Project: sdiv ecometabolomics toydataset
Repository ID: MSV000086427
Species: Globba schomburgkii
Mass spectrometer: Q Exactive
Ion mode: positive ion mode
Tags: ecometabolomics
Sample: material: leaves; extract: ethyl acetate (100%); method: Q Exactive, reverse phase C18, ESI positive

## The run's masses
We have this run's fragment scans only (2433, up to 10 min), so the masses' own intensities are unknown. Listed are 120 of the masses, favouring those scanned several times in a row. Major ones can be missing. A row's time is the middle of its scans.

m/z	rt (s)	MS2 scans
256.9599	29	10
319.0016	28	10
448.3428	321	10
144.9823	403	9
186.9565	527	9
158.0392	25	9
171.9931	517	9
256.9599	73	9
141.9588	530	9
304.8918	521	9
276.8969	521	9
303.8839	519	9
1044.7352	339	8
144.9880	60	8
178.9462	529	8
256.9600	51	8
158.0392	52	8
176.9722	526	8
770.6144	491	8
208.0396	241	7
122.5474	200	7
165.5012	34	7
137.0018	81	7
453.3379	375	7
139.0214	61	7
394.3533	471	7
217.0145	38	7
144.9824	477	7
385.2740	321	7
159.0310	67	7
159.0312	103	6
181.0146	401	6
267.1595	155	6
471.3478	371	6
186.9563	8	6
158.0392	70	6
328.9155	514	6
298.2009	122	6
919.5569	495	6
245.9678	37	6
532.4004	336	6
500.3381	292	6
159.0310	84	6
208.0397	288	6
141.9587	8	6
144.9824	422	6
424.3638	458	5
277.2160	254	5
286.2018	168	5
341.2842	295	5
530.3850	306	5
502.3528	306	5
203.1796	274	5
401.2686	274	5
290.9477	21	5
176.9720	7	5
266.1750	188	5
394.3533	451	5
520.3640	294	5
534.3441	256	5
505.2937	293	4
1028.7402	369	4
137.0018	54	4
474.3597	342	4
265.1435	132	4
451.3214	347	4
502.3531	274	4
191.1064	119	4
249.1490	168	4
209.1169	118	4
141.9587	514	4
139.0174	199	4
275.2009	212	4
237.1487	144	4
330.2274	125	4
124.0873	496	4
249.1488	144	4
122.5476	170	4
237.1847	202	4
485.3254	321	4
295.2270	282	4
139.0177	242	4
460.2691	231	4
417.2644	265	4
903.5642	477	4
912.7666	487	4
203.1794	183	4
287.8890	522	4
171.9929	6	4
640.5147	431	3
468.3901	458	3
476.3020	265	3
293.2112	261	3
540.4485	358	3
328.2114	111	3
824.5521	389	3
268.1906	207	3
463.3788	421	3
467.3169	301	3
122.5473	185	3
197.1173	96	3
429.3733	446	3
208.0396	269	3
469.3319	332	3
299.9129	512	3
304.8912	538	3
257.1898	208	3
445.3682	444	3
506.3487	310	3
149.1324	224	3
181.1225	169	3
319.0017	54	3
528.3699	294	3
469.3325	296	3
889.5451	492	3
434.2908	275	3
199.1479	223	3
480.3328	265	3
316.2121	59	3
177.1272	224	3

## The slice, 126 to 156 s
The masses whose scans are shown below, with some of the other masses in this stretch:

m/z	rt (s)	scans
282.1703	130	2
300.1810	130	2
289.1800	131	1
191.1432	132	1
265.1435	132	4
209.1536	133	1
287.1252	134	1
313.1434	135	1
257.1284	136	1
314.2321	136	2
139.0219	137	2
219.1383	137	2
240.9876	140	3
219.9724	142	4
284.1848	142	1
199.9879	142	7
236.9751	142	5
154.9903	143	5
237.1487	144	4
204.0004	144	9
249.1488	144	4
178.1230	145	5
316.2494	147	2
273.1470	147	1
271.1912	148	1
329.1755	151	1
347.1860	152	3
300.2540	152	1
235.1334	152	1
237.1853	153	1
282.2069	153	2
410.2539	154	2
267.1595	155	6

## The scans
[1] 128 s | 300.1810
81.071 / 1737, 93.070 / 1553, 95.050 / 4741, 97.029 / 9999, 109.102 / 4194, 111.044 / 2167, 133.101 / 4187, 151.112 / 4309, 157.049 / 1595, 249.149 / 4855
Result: Likely formula C15H22O5 ([M+NH4]+, ion C15H26NO5+).
Assigned peaks: 81.071 = C6H9+; 93.070 = C7H9+; 95.050 = C6H7O+; 97.029 = C5H5O2+; 109.102 = C8H13+ (C7H13NO5 lost); 111.044 = C6H7O2+ (C9H19NO3 lost); 133.101 = C10H13+ (C5H13NO5 lost); 151.112 = C10H15O+ (C5H11NO4 lost); 157.049 = C7H9O4+ (C8H17NO lost)

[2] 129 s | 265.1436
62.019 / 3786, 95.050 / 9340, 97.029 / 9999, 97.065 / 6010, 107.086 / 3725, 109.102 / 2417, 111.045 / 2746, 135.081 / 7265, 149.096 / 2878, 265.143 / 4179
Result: Ion formula C15H21O4+; adduct and structure open.
Assigned peaks: 95.050 = C6H7O+ (C9H14O3 lost); 97.029 = C5H5O2+ (C10H16O2 lost); 97.065 = C6H9O+ (C9H12O3 lost); 107.086 = C8H11+ (C7H10O4 lost); 109.102 = C8H13+ (C7H8O4 lost); 111.045 = C6H7O2+ (C9H14O2 lost); 135.081 = C9H11O+ (C6H10O3 lost); 149.096 = C10H13O+ (C5H8O3 lost); 265.143 = precursor

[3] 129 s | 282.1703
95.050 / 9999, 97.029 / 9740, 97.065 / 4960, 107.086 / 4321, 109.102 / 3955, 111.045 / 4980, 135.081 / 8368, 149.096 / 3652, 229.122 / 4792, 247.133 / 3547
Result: Ion formula C15H24NO4+; adduct and structure open.
Assigned peaks: 95.050 = C6H7O+ (C9H17NO3 lost); 97.029 = C5H5O2+ (C10H19NO2 lost); 97.065 = C6H9O+ (C9H15NO3 lost); 107.086 = C8H11+ (C7H13NO4 lost); 109.102 = C8H13+ (C7H11NO4 lost); 111.045 = C6H7O2+ (C9H17NO2 lost); 135.081 = C9H11O+ (C6H13NO3 lost); 149.096 = C10H13O+ (C5H11NO3 lost); 229.122 = C15H17O2+ (2 H2O + NH3 lost); 247.133 = C15H19O3+ (H2O + NH3 lost)

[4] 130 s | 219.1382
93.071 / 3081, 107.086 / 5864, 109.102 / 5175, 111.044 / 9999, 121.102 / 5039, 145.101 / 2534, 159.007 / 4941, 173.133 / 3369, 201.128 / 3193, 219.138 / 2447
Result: Ion formula C14H19O2+; adduct and structure open.
Assigned peaks: 93.071 = C7H9+ (C7H10O2 lost); 107.086 = C8H11+ (C6H8O2 lost); 109.102 = C8H13+ (C6H6O2 lost); 111.044 = C6H7O2+ (C8H12 lost); 121.102 = C9H13+ (C5H6O2 lost); 145.101 = C11H13+ (C3H6O2 lost); 173.133 = C13H17+ (CH2O2 lost); 201.128 = C14H17O+ (H2O lost); 219.138 = precursor

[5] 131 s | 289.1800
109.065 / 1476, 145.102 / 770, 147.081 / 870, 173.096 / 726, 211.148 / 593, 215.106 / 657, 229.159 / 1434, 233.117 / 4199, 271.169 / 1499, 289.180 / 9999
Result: Ion formula C18H25O3+; adduct and structure open.
Assigned peaks: 109.065 = C7H9O+ (C11H16O2 lost); 145.102 = C11H13+ (C7H12O3 lost); 147.081 = C10H11O+ (C8H14O2 lost); 173.096 = C12H13O+ (C6H12O2 lost); 211.148 = C16H19+ (C2H6O3 lost); 215.106 = C14H15O2+ (C4H10O lost); 229.159 = C16H21O+ (C2H4O2 lost); 233.117 = C14H17O3+ (C4H8 lost); 271.169 = C18H23O2+ (H2O lost); 289.180 = precursor

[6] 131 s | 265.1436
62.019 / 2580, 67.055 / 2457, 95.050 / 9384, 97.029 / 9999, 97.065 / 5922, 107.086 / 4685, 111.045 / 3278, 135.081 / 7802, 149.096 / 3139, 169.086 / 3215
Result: Ion formula C15H21O4+; adduct and structure open.
Assigned peaks: 67.055 = C5H7+ (C10H14O4 lost); 95.050 = C6H7O+ (C9H14O3 lost); 97.029 = C5H5O2+ (C10H16O2 lost); 97.065 = C6H9O+ (C9H12O3 lost); 107.086 = C8H11+ (C7H10O4 lost); 111.045 = C6H7O2+ (C9H14O2 lost); 135.081 = C9H11O+ (C6H10O3 lost); 149.096 = C10H13O+ (C5H8O3 lost); 169.086 = C9H13O3+ (C6H8O lost)

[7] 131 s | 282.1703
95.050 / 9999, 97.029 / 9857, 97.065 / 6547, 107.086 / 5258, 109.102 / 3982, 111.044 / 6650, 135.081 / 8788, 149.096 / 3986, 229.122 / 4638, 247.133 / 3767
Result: Likely formula C15H20O4 ([M+NH4]+, ion C15H24NO4+).
Assigned peaks: 95.050 = C6H7O+ (C9H17NO3 lost); 97.029 = C5H5O2+ (C10H19NO2 lost); 97.065 = C6H9O+ (C9H15NO3 lost); 107.086 = C8H11+ (C7H13NO4 lost); 109.102 = C8H13+ (C7H11NO4 lost); 111.044 = C6H7O2+ (C9H17NO2 lost); 135.081 = C9H11O+ (C6H13NO3 lost); 149.096 = C10H13O+ (C5H11NO3 lost); 229.122 = C15H17O2+ (2 H2O + NH3 lost); 247.133 = C15H19O3+ (H2O + NH3 lost)

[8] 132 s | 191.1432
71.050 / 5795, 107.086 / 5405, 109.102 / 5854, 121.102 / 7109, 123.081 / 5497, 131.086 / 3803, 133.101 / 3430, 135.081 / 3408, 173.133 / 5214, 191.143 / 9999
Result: Ion formula C13H19O+; adduct and structure open.
Assigned peaks: 71.050 = C4H7O+ (C9H12 lost); 107.086 = C8H11+ (C5H8O lost); 109.102 = C8H13+ (C5H6O lost); 121.102 = C9H13+ (C4H6O lost); 123.081 = C8H11O+ (C5H8 lost); 131.086 = C10H11+ (C3H8O lost); 133.101 = C10H13+ (C3H6O lost); 135.081 = C9H11O+ (C4H8 lost); 173.133 = C13H17+ (H2O lost); 191.143 = precursor

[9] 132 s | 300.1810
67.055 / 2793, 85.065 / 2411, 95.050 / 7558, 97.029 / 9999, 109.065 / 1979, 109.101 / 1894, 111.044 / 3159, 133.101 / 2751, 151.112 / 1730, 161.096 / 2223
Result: Ion formula C15H26NO5+; adduct and structure open.
Assigned peaks: 67.055 = C5H7+; 85.065 = C5H9O+; 95.050 = C6H7O+; 97.029 = C5H5O2+; 109.065 = C7H9O+ (C8H17NO4 lost); 109.101 = C8H13+ (C7H13NO5 lost); 111.044 = C6H7O2+ (C9H19NO3 lost); 133.101 = C10H13+ (C5H13NO5 lost); 151.112 = C10H15O+ (C5H11NO4 lost); 161.096 = C11H13O+

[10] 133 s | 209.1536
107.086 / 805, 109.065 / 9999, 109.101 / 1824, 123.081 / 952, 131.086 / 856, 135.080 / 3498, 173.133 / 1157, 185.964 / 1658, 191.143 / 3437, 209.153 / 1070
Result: Ion formula C13H21O2+; adduct and structure open.
Assigned peaks: 107.086 = C8H11+ (C5H10O2 lost); 109.065 = C7H9O+ (C6H12O lost); 109.101 = C8H13+ (C5H8O2 lost); 123.081 = C8H11O+ (C5H10O lost); 131.086 = C10H11+; 135.080 = C9H11O+ (C4H10O lost); 173.133 = C13H17+ (2 H2O lost); 191.143 = C13H19O+ (H2O lost); 209.153 = precursor

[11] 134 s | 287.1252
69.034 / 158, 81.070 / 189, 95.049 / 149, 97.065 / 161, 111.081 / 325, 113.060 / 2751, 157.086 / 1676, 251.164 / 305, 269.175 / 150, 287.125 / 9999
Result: Appears at about the same time as scan 7, and together they fit one molecule, C15H20O4, as [M+NH4]+ there and [M+Na]+ here. The ion is then C15H20NaO4+.
Assigned peaks: 69.034 = C4H5O+; 81.070 = C6H9+; 95.049 = C6H7O+ (C9H13NaO3 lost); 97.065 = C6H9O+ (C9H11NaO3 lost); 111.081 = C7H11O+ (C8H9NaO3 lost); 113.060 = C6H9O2+ (C9H11NaO2 lost); 157.086 = C8H13O3+ (C7H7NaO lost); 287.125 = precursor

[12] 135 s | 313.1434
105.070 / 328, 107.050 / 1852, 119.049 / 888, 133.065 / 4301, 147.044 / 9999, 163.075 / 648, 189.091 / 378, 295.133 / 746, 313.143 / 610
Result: Likely formula C19H20O4 ([M+H]+, ion C19H21O4+).
Candidates for C19H20O4 [M+H]+, with the chance of each: 0.43 5-hydroxy-1,7-bis(4-hydroxyphenyl)hept-1-en-3-one, O=C(C=Cc1ccc(O)cc1)CC(O)CCc1ccc(O)cc1; 0.57 something else
Assigned peaks: 107.050 = C7H7O+; 119.049 = C8H7O+ (C11H14O3 lost); 133.065 = C9H9O+ (C10H12O3 lost); 147.044 = C9H7O2+ (C10H14O2 lost); 163.075 = C10H11O2+ (C9H10O2 lost); 295.133 = C19H19O3+ (H2O lost); 313.143 = precursor

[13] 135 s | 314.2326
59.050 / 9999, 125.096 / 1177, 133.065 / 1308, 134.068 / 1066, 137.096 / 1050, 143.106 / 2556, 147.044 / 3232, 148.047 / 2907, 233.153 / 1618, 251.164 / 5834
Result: Tentative composition C17H32NO4+.
Assigned peaks: 59.050 = C3H7O+; 125.096 = C8H13O+ (C9H19NO3 lost); 133.065 = C9H9O+; 137.096 = C9H13O+ (C8H19NO3 lost); 143.106 = C8H15O2+ (C9H17NO2 lost); 147.044 = C9H7O2+; 233.153 = C15H21O2+; 251.164 = C15H23O3+

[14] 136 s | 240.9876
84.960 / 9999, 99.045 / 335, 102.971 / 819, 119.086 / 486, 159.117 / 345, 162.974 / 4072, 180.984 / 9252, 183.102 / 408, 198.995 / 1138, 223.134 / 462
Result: Likely inorganic or metal-containing ion.

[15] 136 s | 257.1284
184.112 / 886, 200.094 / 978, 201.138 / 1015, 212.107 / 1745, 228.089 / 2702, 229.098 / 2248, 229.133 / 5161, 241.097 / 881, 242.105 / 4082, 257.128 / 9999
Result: Ion formula C15H17N2O2+; adduct and structure open.
Assigned peaks: 184.112 = C13H14N+ (C2H3NO2 lost); 200.094 = C12H12N2O+•; 201.138 = C13H17N2+ (C2O2 lost); 212.107 = C14H14NO+ (CH3NO lost); 228.089 = C13H12N2O2+•; 229.098 = C13H13N2O2+ (C2H4 lost); 229.133 = C14H17N2O+ (CO lost); 241.097 = C14H13N2O2+ (CH4 lost); 242.105 = C14H14N2O2+•; 257.128 = precursor

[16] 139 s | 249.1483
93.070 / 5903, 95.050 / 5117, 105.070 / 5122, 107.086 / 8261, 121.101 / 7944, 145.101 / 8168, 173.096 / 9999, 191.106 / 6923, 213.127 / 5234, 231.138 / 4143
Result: Ion formula C15H21O3+; adduct and structure open.
Assigned peaks: 93.070 = C7H9+ (C8H12O3 lost); 95.050 = C6H7O+ (C9H14O2 lost); 105.070 = C8H9+ (C7H12O3 lost); 107.086 = C8H11+ (C7H10O3 lost); 121.101 = C9H13+ (C6H8O3 lost); 145.101 = C11H13+ (C4H8O3 lost); 173.096 = C12H13O+ (C3H8O2 lost); 191.106 = C12H15O2+ (C3H6O lost); 213.127 = C15H17O+ (2 H2O lost); 231.138 = C15H19O2+ (H2O lost)

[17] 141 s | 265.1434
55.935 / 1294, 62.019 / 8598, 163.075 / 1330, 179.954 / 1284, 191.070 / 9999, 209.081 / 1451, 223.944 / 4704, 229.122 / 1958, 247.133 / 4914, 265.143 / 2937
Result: Comes out with scan 7, and the two masses fit one molecule, C15H20O4, as [M+NH4]+ there and [M+H]+ here. So this ion is probably C15H21O4+.
Assigned peaks: 163.075 = C10H11O2+ (C5H10O2 lost); 191.070 = C11H11O3+ (C4H10O lost); 209.081 = C11H13O4+ (C4H8 lost); 229.122 = C15H17O2+ (2 H2O lost); 247.133 = C15H19O3+ (H2O lost); 265.143 = precursor

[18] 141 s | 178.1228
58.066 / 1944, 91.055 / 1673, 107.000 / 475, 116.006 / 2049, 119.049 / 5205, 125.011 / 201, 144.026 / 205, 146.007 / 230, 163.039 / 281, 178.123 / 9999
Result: Likely formula C11H16NO ([M]+, ion C11H16NO+).
Candidates for C11H16NO [M]+, with the chance of each: 0.38 (2-formylphenyl)methyl-trimethylazanium, C[N+](C)(C)Cc1ccccc1C=O; 0.16 (3-formylphenyl)methyl-trimethylazanium, C[N+](C)(C)Cc1cccc(C=O)c1; 0.14 trimethyl(phenacyl)azanium, C[N+](C)(C)CC(=O)c1ccccc1; 0.06 (4-formylphenyl)methyl-trimethylazanium, C[N+](C)(C)Cc1ccc(C=O)cc1; 0.26 something else
Assigned peaks: 58.066 = C3H8N+ (C8H8O lost); 91.055 = C7H7+ (C4H9NO lost); 119.049 = C8H7O+ (C3H9N lost); 178.123 = precursor

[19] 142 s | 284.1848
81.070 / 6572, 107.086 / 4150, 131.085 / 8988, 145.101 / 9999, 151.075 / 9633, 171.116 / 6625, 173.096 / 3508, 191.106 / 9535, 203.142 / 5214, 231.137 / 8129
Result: Likely formula C15H22O4 ([M+NH4]+, ion C15H26NO4+).
Assigned peaks: 81.070 = C6H9+; 107.086 = C8H11+ (C7H15NO4 lost); 131.085 = C10H11+; 145.101 = C11H13+; 151.075 = C9H11O2+ (C6H15NO2 lost); 171.116 = C13H15+; 173.096 = C12H13O+; 191.106 = C12H15O2+; 203.142 = C14H19O+; 231.137 = C15H19O2+ (2 H2O + NH3 lost)

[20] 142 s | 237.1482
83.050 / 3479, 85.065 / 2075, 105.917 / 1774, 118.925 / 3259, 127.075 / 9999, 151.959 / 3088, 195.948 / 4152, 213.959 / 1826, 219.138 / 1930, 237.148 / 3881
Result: Likely formula C14H20O3 ([M+H]+, ion C14H21O3+).

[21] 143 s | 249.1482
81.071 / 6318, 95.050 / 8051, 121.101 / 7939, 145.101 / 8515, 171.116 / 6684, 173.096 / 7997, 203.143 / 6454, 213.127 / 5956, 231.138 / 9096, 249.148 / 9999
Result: Comes out with scan 19, and the two masses fit one molecule, C15H22O4, as [M+NH4]+ there and [M+H-H2O]+ here. That would make the ion C15H21O3+.
Assigned peaks: 81.071 = C6H9+ (C9H12O3 lost); 95.050 = C6H7O+ (C9H14O2 lost); 121.101 = C9H13+ (C6H8O3 lost); 145.101 = C11H13+ (C4H8O3 lost); 171.116 = C13H15+ (C2H6O3 lost); 173.096 = C12H13O+ (C3H8O2 lost); 203.143 = C14H19O+ (CH2O2 lost); 213.127 = C15H17O+ (2 H2O lost); 231.138 = C15H19O2+ (H2O lost); 249.148 = precursor

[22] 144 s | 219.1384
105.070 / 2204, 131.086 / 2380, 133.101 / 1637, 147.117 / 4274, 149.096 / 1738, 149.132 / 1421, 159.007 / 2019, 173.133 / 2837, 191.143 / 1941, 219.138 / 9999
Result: Ion formula C14H19O2+; adduct and structure open.
Assigned peaks: 105.070 = C8H9+ (C6H10O2 lost); 131.086 = C10H11+ (C4H8O2 lost); 133.101 = C10H13+ (C4H6O2 lost); 147.117 = C11H15+ (C3H4O2 lost); 149.096 = C10H13O+ (C4H6O lost); 149.132 = C11H17+ (C3H2O2 lost); 173.133 = C13H17+ (CH2O2 lost); 191.143 = C13H19O+ (CO lost); 219.138 = precursor

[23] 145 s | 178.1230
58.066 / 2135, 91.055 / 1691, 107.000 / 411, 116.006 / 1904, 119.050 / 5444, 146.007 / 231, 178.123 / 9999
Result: Likely formula C11H16NO ([M]+, ion C11H16NO+).
Candidates for C11H16NO [M]+, with the chance of each: 0.38 (2-formylphenyl)methyl-trimethylazanium, C[N+](C)(C)Cc1ccccc1C=O; 0.16 (3-formylphenyl)methyl-trimethylazanium, C[N+](C)(C)Cc1cccc(C=O)c1; 0.14 trimethyl(phenacyl)azanium, C[N+](C)(C)CC(=O)c1ccccc1; 0.06 (4-formylphenyl)methyl-trimethylazanium, C[N+](C)(C)Cc1ccc(C=O)cc1; 0.26 something else
Assigned peaks: 58.066 = C3H8N+ (C8H8O lost); 91.055 = C7H7+ (C4H9NO lost); 119.050 = C8H7O+ (C3H9N lost); 178.123 = precursor

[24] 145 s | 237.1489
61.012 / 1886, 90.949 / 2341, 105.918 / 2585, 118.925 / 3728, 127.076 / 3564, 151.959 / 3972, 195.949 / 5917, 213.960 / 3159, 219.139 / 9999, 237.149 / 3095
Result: Ion formula C14H21O3+; adduct and structure open. Some main peaks are unassigned, so the spectrum may be mixed.

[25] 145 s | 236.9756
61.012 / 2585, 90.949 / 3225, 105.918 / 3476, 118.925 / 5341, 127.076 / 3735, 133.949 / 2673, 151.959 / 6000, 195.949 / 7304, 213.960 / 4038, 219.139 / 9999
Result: Likely inorganic or metal-containing ion.

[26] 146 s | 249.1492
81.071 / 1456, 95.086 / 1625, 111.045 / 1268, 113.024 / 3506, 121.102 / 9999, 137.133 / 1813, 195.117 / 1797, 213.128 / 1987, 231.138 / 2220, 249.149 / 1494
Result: Elutes with scan 19, and the two masses fit one molecule, C15H22O4, as [M+NH4]+ there and [M+H-H2O]+ here. The ion is then C15H21O3+.
Assigned peaks: 81.071 = C6H9+ (C9H12O3 lost); 95.086 = C7H11+ (C8H10O3 lost); 111.045 = C6H7O2+ (C9H14O lost); 113.024 = C5H5O3+ (C10H16 lost); 121.102 = C9H13+ (C6H8O3 lost); 137.133 = C10H17+ (C5H4O3 lost); 195.117 = C15H15+ (3 H2O lost); 213.128 = C15H17O+ (2 H2O lost); 231.138 = C15H19O2+ (H2O lost); 249.149 = precursor

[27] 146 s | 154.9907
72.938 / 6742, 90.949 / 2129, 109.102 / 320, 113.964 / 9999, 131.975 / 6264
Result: Likely inorganic or metal-containing ion.

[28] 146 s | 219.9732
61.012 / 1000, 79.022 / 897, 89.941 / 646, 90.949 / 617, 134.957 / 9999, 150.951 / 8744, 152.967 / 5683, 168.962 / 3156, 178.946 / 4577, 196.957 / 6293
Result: Likely inorganic or metal-containing ion.

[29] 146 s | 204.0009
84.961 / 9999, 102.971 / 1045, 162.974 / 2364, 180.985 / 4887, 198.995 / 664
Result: Likely inorganic or metal-containing ion.

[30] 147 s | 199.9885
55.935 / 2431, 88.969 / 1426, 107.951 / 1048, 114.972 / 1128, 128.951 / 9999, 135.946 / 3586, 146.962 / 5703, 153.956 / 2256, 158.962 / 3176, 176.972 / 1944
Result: Likely inorganic or metal-containing ion.

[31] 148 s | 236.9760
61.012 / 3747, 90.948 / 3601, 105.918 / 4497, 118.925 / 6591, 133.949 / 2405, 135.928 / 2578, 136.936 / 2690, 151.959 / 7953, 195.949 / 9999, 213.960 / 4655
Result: Likely inorganic or metal-containing ion.

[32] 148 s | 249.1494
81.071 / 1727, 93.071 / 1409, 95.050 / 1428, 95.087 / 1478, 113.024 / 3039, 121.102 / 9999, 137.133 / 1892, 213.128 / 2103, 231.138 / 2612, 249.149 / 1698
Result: Comes out with scan 19, and the two masses fit one molecule, C15H22O4, as [M+NH4]+ there and [M+H-H2O]+ here. So this ion is probably C15H21O3+.
Assigned peaks: 81.071 = C6H9+ (C9H12O3 lost); 93.071 = C7H9+ (C8H12O3 lost); 95.050 = C6H7O+ (C9H14O2 lost); 95.087 = C7H11+ (C8H10O3 lost); 113.024 = C5H5O3+ (C10H16 lost); 121.102 = C9H13+ (C6H8O3 lost); 137.133 = C10H17+ (C5H4O3 lost); 213.128 = C15H17O+ (2 H2O lost); 231.138 = C15H19O2+ (H2O lost); 249.149 = precursor

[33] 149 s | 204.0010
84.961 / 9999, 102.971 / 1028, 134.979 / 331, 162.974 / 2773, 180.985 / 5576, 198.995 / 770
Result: Likely inorganic or metal-containing ion.

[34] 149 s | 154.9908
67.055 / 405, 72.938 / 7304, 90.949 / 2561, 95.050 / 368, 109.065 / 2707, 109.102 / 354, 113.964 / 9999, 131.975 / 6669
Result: Likely inorganic or metal-containing ion.

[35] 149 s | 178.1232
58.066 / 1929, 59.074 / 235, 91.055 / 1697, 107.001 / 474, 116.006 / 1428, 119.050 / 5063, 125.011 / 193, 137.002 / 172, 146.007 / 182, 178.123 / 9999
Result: Likely formula C11H16NO ([M]+, ion C11H16NO+).
Candidates for C11H16NO [M]+, with the chance of each: 0.38 (2-formylphenyl)methyl-trimethylazanium, C[N+](C)(C)Cc1ccccc1C=O; 0.16 (3-formylphenyl)methyl-trimethylazanium, C[N+](C)(C)Cc1cccc(C=O)c1; 0.14 trimethyl(phenacyl)azanium, C[N+](C)(C)CC(=O)c1ccccc1; 0.06 (4-formylphenyl)methyl-trimethylazanium, C[N+](C)(C)Cc1ccc(C=O)cc1; 0.26 something else
Assigned peaks: 58.066 = C3H8N+ (C8H8O lost); 91.055 = C7H7+ (C4H9NO lost); 119.050 = C8H7O+ (C3H9N lost); 178.123 = precursor

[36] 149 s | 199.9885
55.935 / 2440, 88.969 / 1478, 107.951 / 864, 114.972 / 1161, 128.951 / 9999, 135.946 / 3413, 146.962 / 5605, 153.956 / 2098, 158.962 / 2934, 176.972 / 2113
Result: Likely inorganic or metal-containing ion.

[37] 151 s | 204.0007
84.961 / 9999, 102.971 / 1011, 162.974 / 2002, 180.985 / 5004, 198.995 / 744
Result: Likely inorganic or metal-containing ion.

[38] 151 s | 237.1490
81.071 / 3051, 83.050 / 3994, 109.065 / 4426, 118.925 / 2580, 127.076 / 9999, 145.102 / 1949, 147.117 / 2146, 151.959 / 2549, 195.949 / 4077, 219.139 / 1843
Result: Likely formula C14H20O3 ([M+H]+, ion C14H21O3+).
Assigned peaks: 81.071 = C6H9+ (C8H12O3 lost); 83.050 = C5H7O+ (C9H14O2 lost); 109.065 = C7H9O+ (C7H12O2 lost); 127.076 = C7H11O2+ (C7H10O lost); 145.102 = C11H13+ (C3H8O3 lost); 147.117 = C11H15+ (C3H6O3 lost); 219.139 = C14H19O2+ (H2O lost)

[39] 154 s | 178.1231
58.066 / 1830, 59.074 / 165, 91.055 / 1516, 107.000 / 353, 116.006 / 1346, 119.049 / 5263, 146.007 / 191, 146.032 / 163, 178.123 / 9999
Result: Likely formula C11H16NO ([M]+, ion C11H16NO+).
Candidates for C11H16NO [M]+, with the chance of each: 0.38 (2-formylphenyl)methyl-trimethylazanium, C[N+](C)(C)Cc1ccccc1C=O; 0.16 (3-formylphenyl)methyl-trimethylazanium, C[N+](C)(C)Cc1cccc(C=O)c1; 0.14 trimethyl(phenacyl)azanium, C[N+](C)(C)CC(=O)c1ccccc1; 0.06 (4-formylphenyl)methyl-trimethylazanium, C[N+](C)(C)Cc1ccc(C=O)cc1; 0.26 something else
Assigned peaks: 58.066 = C3H8N+ (C8H8O lost); 91.055 = C7H7+ (C4H9NO lost); 119.049 = C8H7O+ (C3H9N lost); 178.123 = precursor

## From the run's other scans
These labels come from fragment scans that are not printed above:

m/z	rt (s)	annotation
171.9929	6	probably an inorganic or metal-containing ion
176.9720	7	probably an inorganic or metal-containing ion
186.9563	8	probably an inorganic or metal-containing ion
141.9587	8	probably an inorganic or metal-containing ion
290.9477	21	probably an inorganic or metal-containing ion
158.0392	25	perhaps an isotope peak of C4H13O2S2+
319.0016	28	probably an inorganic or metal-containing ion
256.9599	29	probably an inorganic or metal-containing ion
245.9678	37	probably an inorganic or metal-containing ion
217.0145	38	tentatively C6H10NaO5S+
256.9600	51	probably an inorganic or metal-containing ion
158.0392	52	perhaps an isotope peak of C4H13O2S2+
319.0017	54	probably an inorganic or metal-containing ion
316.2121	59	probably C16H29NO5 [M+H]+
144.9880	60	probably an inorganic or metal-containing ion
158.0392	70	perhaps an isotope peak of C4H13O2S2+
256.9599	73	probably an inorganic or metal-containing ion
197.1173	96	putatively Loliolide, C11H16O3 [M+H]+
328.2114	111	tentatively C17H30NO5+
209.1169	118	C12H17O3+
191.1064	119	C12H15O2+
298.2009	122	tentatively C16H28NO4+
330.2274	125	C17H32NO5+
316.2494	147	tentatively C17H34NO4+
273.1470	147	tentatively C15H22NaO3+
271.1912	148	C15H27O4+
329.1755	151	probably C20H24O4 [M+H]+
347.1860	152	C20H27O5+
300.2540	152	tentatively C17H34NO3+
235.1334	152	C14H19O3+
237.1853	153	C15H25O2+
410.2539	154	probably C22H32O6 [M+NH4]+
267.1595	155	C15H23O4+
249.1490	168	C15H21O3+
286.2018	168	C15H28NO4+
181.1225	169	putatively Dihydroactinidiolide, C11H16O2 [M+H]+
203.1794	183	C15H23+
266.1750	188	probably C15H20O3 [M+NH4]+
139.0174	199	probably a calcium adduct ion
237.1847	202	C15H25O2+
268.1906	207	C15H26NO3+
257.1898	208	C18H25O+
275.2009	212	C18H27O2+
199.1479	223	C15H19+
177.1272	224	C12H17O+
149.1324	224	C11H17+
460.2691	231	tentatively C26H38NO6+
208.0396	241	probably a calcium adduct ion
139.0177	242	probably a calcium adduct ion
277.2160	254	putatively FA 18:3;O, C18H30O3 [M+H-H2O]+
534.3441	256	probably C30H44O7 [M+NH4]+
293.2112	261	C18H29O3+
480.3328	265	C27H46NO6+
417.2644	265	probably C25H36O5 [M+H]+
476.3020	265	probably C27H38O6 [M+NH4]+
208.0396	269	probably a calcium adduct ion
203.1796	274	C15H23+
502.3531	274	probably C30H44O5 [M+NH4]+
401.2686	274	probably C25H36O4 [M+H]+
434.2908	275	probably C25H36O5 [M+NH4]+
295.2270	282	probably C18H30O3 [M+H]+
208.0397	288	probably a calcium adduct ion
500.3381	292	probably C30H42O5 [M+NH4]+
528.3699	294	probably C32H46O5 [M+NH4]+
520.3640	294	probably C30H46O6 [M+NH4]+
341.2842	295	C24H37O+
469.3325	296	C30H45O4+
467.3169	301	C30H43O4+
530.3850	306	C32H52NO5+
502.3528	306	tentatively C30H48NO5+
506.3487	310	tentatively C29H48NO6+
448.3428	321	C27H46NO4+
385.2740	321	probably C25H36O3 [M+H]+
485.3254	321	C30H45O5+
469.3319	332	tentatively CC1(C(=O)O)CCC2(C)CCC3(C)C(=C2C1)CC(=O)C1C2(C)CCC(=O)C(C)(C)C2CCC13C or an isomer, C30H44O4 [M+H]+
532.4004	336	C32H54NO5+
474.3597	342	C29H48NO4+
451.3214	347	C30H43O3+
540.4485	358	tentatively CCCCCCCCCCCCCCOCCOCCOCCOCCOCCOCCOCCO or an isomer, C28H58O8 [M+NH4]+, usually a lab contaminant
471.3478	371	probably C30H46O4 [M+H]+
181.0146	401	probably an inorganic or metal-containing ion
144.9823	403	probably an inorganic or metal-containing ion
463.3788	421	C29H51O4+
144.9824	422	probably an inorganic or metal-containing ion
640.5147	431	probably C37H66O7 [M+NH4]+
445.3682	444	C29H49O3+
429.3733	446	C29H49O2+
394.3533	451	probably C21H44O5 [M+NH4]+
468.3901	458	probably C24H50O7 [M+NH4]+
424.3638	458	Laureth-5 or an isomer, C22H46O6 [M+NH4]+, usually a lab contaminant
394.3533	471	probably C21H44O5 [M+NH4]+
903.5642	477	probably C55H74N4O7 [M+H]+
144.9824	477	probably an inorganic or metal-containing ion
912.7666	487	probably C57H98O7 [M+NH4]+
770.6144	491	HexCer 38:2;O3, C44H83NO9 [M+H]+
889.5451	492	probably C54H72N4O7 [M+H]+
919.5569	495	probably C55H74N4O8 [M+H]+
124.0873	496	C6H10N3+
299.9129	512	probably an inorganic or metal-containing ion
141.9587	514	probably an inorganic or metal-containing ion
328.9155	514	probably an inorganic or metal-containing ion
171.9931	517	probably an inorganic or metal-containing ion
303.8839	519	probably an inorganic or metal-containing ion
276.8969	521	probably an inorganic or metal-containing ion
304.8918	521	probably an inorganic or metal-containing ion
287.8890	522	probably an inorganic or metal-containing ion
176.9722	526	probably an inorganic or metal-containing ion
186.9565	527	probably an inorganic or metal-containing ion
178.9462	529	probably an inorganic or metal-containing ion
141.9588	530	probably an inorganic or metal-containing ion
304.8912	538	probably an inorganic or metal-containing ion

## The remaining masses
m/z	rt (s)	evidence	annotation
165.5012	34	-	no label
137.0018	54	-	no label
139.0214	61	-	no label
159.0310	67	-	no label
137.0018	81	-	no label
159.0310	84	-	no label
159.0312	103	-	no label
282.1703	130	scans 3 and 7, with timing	probably [M+NH4]+ of the molecule that gives 265.1435 (C15H20O4)
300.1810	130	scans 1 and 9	probably C15H22O5 [M+NH4]+
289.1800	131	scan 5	C18H25O3+
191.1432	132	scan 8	C13H19O+
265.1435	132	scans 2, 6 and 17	probably C15H20O4 [M+H]+
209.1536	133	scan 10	C13H21O2+
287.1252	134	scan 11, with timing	probably [M+Na]+ of the molecule that gives 265.1435 (C15H20O4)
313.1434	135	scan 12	probably C19H20O4 [M+H]+
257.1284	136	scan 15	C15H17N2O2+
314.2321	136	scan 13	tentatively C17H32NO4+
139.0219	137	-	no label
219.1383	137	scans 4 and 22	C14H19O2+
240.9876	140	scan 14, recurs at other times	probably an inorganic or metal-containing ion (perhaps background, or a peak's tail)
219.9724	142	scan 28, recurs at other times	probably an inorganic or metal-containing ion (perhaps background, or a peak's tail)
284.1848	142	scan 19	probably C15H22O4 [M+NH4]+
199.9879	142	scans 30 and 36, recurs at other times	probably an inorganic or metal-containing ion (perhaps background, or a peak's tail)
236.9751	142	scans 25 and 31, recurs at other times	probably an inorganic or metal-containing ion (perhaps background, or a peak's tail)
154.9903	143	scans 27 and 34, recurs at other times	probably an inorganic or metal-containing ion (perhaps background, or a peak's tail)
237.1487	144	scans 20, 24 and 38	probably C14H20O3 [M+H]+
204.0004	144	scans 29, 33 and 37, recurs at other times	probably an inorganic or metal-containing ion (perhaps background, or a peak's tail)
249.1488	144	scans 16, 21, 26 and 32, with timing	probably [M+H-H2O]+ of the molecule that gives 284.1848 (C15H22O4)
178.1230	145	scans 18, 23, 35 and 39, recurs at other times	probably C11H16NO [M]+ (perhaps background, or a peak's tail)
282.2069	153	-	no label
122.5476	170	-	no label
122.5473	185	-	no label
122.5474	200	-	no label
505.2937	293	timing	probably [M+Na]+ of the molecule that gives 500.3381 (C30H42O5)
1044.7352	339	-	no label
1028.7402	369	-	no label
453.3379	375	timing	probably [M+H-H2O]+ of the molecule that gives 471.3478 (C30H46O4)
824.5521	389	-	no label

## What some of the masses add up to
- At 132 s, 3 masses probably come from one molecule, C15H20O4: 265.1435 [M+H]+, 287.1252 [M+Na]+ and 282.1703 [M+NH4]+.
- At 142 s, 2 masses probably come from one molecule, C15H22O4: 284.1848 [M+NH4]+ and 249.1488 [M+H-H2O]+.
- At 292 s, 2 masses probably come from one molecule, C30H42O5: 500.3381 [M+NH4]+ and 505.2937 [M+Na]+.
- At 371 s, 2 masses probably come from one molecule, C30H46O4: 471.3478 [M+H]+ and 453.3379 [M+H-H2O]+.